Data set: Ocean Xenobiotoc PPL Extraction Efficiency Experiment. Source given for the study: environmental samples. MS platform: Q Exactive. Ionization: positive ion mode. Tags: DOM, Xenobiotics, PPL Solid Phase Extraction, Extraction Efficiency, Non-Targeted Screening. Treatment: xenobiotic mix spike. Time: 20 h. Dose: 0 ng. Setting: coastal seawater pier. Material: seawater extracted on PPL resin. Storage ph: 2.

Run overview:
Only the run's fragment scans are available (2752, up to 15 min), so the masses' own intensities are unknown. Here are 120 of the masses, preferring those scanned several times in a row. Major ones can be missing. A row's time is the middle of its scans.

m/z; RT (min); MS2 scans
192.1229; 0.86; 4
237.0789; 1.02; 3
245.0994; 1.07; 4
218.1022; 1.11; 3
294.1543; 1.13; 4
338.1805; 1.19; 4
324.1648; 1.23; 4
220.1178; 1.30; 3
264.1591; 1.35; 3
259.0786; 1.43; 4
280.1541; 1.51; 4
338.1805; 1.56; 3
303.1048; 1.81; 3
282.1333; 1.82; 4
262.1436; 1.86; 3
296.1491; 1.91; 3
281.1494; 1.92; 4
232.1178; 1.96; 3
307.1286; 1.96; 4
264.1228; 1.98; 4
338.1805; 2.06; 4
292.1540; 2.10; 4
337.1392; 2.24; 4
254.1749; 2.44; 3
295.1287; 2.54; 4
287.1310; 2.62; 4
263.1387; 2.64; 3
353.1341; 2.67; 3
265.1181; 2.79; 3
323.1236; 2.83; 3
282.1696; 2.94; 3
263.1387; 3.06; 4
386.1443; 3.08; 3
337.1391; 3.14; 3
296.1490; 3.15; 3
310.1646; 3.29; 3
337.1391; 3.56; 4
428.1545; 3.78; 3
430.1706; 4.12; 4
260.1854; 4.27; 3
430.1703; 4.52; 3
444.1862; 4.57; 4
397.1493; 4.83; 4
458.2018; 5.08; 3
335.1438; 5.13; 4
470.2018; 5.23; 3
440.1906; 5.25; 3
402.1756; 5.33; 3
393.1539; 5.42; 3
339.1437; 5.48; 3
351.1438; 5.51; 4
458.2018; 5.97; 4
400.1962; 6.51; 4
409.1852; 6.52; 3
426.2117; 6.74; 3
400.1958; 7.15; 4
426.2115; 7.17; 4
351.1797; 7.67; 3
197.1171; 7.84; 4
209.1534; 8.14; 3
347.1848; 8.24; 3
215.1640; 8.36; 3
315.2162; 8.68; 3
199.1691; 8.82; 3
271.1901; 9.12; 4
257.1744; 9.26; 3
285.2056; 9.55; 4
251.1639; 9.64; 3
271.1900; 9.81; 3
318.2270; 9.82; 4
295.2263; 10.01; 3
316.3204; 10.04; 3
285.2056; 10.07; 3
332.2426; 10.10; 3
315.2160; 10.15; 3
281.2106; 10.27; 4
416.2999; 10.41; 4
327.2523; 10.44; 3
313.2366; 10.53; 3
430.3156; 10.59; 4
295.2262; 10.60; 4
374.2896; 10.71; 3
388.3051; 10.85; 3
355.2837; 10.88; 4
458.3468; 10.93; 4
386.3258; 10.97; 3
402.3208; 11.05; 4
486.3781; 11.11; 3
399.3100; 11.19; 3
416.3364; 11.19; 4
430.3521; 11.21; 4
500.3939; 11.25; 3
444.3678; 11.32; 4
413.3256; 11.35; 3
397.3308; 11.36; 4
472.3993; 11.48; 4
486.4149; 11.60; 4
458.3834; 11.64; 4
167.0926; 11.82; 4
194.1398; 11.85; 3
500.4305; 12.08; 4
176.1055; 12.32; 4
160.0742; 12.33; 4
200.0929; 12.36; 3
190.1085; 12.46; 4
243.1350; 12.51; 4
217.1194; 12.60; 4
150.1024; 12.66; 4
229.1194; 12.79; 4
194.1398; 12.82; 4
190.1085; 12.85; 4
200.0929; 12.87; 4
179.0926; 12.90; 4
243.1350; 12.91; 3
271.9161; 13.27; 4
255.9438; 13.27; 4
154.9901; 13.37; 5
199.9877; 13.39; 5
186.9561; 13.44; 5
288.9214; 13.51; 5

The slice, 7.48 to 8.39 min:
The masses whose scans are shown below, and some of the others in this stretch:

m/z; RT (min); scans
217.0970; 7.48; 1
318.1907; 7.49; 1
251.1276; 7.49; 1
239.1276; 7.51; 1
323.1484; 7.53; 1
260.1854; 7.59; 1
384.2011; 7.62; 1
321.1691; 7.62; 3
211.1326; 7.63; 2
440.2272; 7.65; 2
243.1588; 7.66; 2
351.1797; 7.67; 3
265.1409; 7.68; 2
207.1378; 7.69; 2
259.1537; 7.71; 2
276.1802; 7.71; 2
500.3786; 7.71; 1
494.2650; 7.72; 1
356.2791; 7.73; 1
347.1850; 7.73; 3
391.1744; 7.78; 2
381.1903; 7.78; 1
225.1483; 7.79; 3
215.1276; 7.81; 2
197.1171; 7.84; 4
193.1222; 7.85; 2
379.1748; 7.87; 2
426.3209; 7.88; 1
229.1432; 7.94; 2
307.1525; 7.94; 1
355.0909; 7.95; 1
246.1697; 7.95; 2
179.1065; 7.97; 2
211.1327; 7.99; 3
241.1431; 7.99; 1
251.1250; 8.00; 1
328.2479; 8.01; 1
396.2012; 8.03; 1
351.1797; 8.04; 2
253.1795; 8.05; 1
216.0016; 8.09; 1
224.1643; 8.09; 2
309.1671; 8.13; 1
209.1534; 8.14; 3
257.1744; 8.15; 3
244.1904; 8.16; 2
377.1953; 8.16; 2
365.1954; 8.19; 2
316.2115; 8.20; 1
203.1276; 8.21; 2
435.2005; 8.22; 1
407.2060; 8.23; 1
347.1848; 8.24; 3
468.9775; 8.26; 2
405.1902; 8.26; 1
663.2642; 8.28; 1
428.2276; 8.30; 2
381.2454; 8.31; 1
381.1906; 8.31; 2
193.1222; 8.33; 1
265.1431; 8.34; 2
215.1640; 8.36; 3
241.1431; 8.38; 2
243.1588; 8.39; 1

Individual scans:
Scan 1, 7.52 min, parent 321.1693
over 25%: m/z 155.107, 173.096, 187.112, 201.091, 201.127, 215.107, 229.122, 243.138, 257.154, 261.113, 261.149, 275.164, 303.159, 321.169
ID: Ion C18H25O5+, likely [M+H]+ of C18H24O5; structure open.

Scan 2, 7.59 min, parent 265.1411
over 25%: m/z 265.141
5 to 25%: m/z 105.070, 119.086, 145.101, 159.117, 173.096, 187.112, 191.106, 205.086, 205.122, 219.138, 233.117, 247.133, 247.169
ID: Ion C13H22NaO4+, likely [M+Na]+ of C13H22O4; structure open. Another ion of the same compound would help confirm this.

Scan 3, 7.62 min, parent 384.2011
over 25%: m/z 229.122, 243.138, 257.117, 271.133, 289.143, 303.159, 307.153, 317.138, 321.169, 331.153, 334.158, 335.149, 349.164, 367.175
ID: Fragment formulas: 271.133 C17H19O3+, 243.138 C16H19O2+. Ion C19H30NO7+, likely [M+NH4]+ of C19H26O7; structure open.

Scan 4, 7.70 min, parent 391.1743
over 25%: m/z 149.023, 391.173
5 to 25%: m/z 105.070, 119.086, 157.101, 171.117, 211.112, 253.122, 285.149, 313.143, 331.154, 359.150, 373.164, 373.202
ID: Losses from the precursor: H2O to 373.164, CH4O to 359.150, C2H4O2 to 331.154, C6H12O6 to 211.112. Small ions: 149.023 C8H5O3+, 119.086 C9H11+, 105.070 C8H9+.

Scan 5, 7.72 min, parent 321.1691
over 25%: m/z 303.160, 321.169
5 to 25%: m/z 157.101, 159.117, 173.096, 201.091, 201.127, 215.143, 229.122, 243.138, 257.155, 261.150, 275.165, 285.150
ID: Ion C18H25O5+, likely [M+H]+ of C18H24O5; structure open.

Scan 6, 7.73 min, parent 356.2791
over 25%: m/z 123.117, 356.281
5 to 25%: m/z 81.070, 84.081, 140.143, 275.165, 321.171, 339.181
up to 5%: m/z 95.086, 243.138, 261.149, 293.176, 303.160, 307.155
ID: Best ion formula, uncertain: C20H38NO4+. This spectrum alone may not be enough to confirm it.

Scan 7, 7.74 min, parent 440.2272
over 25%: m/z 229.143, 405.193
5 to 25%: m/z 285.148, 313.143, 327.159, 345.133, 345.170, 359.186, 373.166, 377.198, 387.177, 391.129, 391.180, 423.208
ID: Ion C22H34NO8+, likely [M+NH4]+ of C22H30O8; structure open.

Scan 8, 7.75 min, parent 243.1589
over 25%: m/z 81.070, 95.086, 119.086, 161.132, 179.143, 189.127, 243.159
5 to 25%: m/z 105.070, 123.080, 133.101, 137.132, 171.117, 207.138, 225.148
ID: Appears at about the same time as scan 2, and together they fit one molecule, C13H22O4, as [M+Na]+ there and [M+H]+ here. So this ion is probably C13H23O4+.

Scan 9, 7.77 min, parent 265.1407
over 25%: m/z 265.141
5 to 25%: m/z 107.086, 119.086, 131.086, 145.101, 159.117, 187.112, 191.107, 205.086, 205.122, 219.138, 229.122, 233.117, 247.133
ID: The ion is C13H22NaO4+. Another ion of the same compound would help confirm this.

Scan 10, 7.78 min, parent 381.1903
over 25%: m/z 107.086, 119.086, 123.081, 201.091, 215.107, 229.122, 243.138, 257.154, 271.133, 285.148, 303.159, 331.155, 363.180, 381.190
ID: Ion C20H29O7+, likely [M+H]+ of C20H28O7; structure open.

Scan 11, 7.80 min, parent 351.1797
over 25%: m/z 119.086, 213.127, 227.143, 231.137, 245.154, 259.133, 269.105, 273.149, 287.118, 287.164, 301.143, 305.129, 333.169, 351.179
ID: Ion C19H27O6+, likely [M+H]+ of C19H26O6; structure open. This scan alone may not settle the call.

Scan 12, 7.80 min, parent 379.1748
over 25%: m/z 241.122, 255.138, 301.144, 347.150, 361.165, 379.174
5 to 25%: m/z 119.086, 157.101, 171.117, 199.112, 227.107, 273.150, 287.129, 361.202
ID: Ion C20H27O7+, likely [M+H]+ of C20H26O7; structure open.

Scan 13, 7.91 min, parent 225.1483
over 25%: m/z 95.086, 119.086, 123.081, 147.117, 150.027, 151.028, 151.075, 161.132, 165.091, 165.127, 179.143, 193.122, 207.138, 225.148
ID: Ion C13H21O3+, likely [M+H]+ of C13H20O3; structure open.
Ranked candidates for C13H20O3 [M+H]+: Methyl jasmonate, CCC=CCC1C(=O)CCC1CC(=O)OC (29%); 2-[(1R,2R)-2-[(Z)-hex-2-enyl]-3-oxocyclopentyl]acetic acid, CCCC=CCC1C(=O)CCC1CC(=O)O (4%); not listed (67%)

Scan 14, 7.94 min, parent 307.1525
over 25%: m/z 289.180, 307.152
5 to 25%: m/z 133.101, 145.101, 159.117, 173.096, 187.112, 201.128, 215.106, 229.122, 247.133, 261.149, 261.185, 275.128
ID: Losses from the precursor: CH4O to 275.128, CH2O2 to 261.149, C2H4O2 to 247.133, C6H10O5 to 145.101. Small ions: 173.096 C12H13O+, 159.117 C12H15+, 145.101 C11H13+.

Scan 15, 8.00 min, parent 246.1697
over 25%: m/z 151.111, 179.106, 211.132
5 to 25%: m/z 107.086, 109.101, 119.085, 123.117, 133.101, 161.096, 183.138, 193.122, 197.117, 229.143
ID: Ion C12H24NO4+, likely [M+NH4]+ of C12H20O4; structure open.

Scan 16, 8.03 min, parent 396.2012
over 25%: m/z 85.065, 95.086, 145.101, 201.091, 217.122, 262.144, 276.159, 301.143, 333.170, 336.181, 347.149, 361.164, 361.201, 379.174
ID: The ion is C20H30NO7+.

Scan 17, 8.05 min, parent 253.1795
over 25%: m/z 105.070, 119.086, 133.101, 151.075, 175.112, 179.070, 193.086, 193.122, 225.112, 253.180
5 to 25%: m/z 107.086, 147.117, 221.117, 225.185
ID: Fragments: 225.185 C14H25O2+, 193.122 C12H17O2+, 175.112 C12H15O+, 151.075 C9H11O2+, 119.086 C9H11+, 105.070 C8H9+. The ion is C15H25O3+.

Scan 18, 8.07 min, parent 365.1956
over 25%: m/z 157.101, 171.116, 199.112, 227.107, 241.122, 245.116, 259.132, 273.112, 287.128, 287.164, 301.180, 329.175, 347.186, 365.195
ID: Ion C20H29O6+, likely [M+H]+ of C20H28O6; structure open.

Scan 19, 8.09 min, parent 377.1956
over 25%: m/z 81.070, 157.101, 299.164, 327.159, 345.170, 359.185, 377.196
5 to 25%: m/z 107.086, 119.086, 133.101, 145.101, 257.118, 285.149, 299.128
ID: Peaks explained: 345.170 C20H25O5+, 327.159 C20H23O4+, 299.164 C19H23O3+, 257.118 C16H17O3+, 157.101 C12H13+, 81.070 C6H9+. Ion C21H29O6+, likely [M+H]+ of C21H28O6; structure open.

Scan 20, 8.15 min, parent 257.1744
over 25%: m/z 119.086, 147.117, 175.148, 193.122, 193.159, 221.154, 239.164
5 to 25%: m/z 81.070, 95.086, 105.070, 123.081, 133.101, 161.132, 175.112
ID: A weak lead: FA 14:2;O2, C14H24O4, [M+H]+.

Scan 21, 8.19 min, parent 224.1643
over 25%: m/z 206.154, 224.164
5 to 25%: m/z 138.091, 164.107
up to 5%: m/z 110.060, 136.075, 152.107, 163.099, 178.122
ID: Peaks explained: 206.154 C13H20NO+, 164.107 C10H14NO+, 138.091 C8H12NO+. Ion C13H22NO2+, likely [M+H]+ of C13H21NO2; structure open.

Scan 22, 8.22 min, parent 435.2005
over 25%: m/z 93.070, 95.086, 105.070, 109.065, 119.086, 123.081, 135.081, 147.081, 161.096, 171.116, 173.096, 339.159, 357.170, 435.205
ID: Ion C23H31O8+, likely [M+H]+ of C23H30O8; structure open.

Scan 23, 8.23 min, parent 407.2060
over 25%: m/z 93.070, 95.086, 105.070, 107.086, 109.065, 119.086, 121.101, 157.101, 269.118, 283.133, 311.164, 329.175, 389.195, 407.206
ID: Assigned ions: 157.101 C12H13+, 109.065 C7H9O+. Ion C22H31O7+, likely [M+H]+ of C22H30O7; structure open.

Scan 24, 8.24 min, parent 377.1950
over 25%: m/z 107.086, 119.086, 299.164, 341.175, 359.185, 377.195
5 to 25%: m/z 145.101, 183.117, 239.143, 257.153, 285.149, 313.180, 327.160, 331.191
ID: Ion C21H29O6+, likely [M+H]+ of C21H28O6; structure open. Likely class: Prenol lipids.

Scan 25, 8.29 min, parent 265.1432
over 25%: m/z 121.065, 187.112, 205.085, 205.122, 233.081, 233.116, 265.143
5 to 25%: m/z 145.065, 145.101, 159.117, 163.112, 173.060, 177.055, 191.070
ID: Fragment formulas: 205.122 C13H17O2+, 205.085 C12H13O3+, 187.112 C13H15O+, 163.112 C11H15O+, 159.117 C12H15+, 121.065 C8H9O+. The ion is C15H21O4+.

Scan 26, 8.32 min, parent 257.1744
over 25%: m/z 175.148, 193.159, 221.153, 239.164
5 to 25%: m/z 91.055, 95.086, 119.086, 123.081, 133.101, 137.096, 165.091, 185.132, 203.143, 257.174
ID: A weak lead: FA 14:2;O2, C14H24O4, [M+H]+.

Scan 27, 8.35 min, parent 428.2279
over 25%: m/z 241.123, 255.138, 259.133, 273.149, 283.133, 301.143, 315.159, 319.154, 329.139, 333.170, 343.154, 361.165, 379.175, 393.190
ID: Ion C21H34NO8+, likely [M+NH4]+ of C21H30O8; structure open.

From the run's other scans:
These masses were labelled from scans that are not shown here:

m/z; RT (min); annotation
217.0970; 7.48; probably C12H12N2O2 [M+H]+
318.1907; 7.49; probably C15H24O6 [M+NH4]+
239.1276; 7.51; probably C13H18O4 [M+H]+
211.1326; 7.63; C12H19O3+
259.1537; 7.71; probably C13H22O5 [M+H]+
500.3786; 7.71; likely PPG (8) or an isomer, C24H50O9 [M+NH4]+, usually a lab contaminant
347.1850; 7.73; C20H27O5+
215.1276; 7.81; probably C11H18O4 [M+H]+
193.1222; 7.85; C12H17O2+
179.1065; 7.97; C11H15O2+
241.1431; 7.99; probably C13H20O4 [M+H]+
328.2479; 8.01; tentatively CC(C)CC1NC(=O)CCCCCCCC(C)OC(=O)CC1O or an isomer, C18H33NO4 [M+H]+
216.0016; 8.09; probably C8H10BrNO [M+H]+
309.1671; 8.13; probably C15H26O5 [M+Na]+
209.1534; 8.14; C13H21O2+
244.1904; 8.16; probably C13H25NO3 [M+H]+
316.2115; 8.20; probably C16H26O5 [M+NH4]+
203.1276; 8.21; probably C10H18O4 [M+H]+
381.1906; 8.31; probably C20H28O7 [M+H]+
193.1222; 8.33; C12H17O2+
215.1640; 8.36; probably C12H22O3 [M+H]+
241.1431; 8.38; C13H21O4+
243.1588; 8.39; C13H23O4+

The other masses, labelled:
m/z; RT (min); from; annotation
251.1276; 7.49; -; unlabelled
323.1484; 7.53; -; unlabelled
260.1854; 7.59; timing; probably [M+NH4]+ of the molecule that gives 243.1588 (C13H22O4)
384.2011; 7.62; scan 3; probably C19H26O7 [M+NH4]+
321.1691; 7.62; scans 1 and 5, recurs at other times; probably C18H24O5 [M+H]+ (perhaps background, or a peak's tail)
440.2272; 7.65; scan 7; probably C22H30O8 [M+NH4]+
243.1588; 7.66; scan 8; probably C13H22O4 [M+H]+
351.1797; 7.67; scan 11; probably C19H26O6 [M+H]+
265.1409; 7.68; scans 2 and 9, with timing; probably [M+Na]+ of the molecule that gives 243.1588 (C13H22O4)
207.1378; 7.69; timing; probably [M+H-2H2O]+ of the molecule that gives 243.1588 (C13H22O4)
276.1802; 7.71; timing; probably [M+NH4]+ of the molecule that gives 259.1537 (C13H22O5)
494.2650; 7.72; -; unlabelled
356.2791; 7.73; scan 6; tentatively C20H38NO4+
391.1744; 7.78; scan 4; unlabelled
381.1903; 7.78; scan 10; probably C20H28O7 [M+H]+
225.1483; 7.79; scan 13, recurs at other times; probably C13H20O3 [M+H]+ (perhaps background, or a peak's tail)
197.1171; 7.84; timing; probably [M+H-H2O]+ of the molecule that gives 215.1276 (C11H18O4)
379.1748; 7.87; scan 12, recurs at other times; probably C20H26O7 [M+H]+ (perhaps background, or a peak's tail)
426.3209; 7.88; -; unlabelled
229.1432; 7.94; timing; probably [M+H]+ of the molecule that gives 246.1697 (C12H20O4)
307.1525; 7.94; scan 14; unlabelled
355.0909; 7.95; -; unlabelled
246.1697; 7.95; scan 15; probably C12H20O4 [M+NH4]+
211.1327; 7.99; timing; probably [M+H-H2O]+ of the molecule that gives 246.1697 (C12H20O4)
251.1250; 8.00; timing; probably [M+Na]+ of the molecule that gives 246.1697 (C12H20O4)
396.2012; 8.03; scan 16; C20H30NO7+
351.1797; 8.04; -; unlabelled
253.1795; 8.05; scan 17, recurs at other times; C15H25O3+ (perhaps background, or a peak's tail)
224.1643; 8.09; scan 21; probably C13H21NO2 [M+H]+
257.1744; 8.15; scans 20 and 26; tentatively FA 14:2;O2, C14H24O4 [M+H]+
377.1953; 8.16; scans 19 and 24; probably C21H28O6 [M+H]+
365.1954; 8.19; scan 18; probably C20H28O6 [M+H]+
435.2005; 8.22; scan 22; probably C23H30O8 [M+H]+
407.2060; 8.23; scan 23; probably C22H30O7 [M+H]+
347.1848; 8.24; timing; probably [M+H-H2O]+ of the molecule that gives 365.1954 (C20H28O6)
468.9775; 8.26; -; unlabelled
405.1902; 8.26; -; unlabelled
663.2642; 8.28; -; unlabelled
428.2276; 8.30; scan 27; probably C21H30O8 [M+NH4]+
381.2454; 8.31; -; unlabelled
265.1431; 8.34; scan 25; C15H21O4+

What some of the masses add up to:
- At 7.66 min, 4 masses probably come from one molecule, C13H22O4: 243.1588 [M+H]+, 265.1409 [M+Na]+, 260.1854 [M+NH4]+ and 207.1378 [M+H-2H2O]+.
- At 7.71 min, 2 masses probably come from one molecule, C13H22O5: 259.1537 [M+H]+ and 276.1802 [M+NH4]+.
- At 7.81 min, 2 masses probably come from one molecule, C11H18O4: 215.1276 [M+H]+ and 197.1171 [M+H-H2O]+.
- At 7.95 min, 4 masses probably come from one molecule, C12H20O4: 246.1697 [M+NH4]+, 229.1432 [M+H]+, 251.1250 [M+Na]+ and 211.1327 [M+H-H2O]+.
- At 8.19 min, 2 masses probably come from one molecule, C20H28O6: 365.1954 [M+H]+ and 347.1848 [M+H-H2O]+.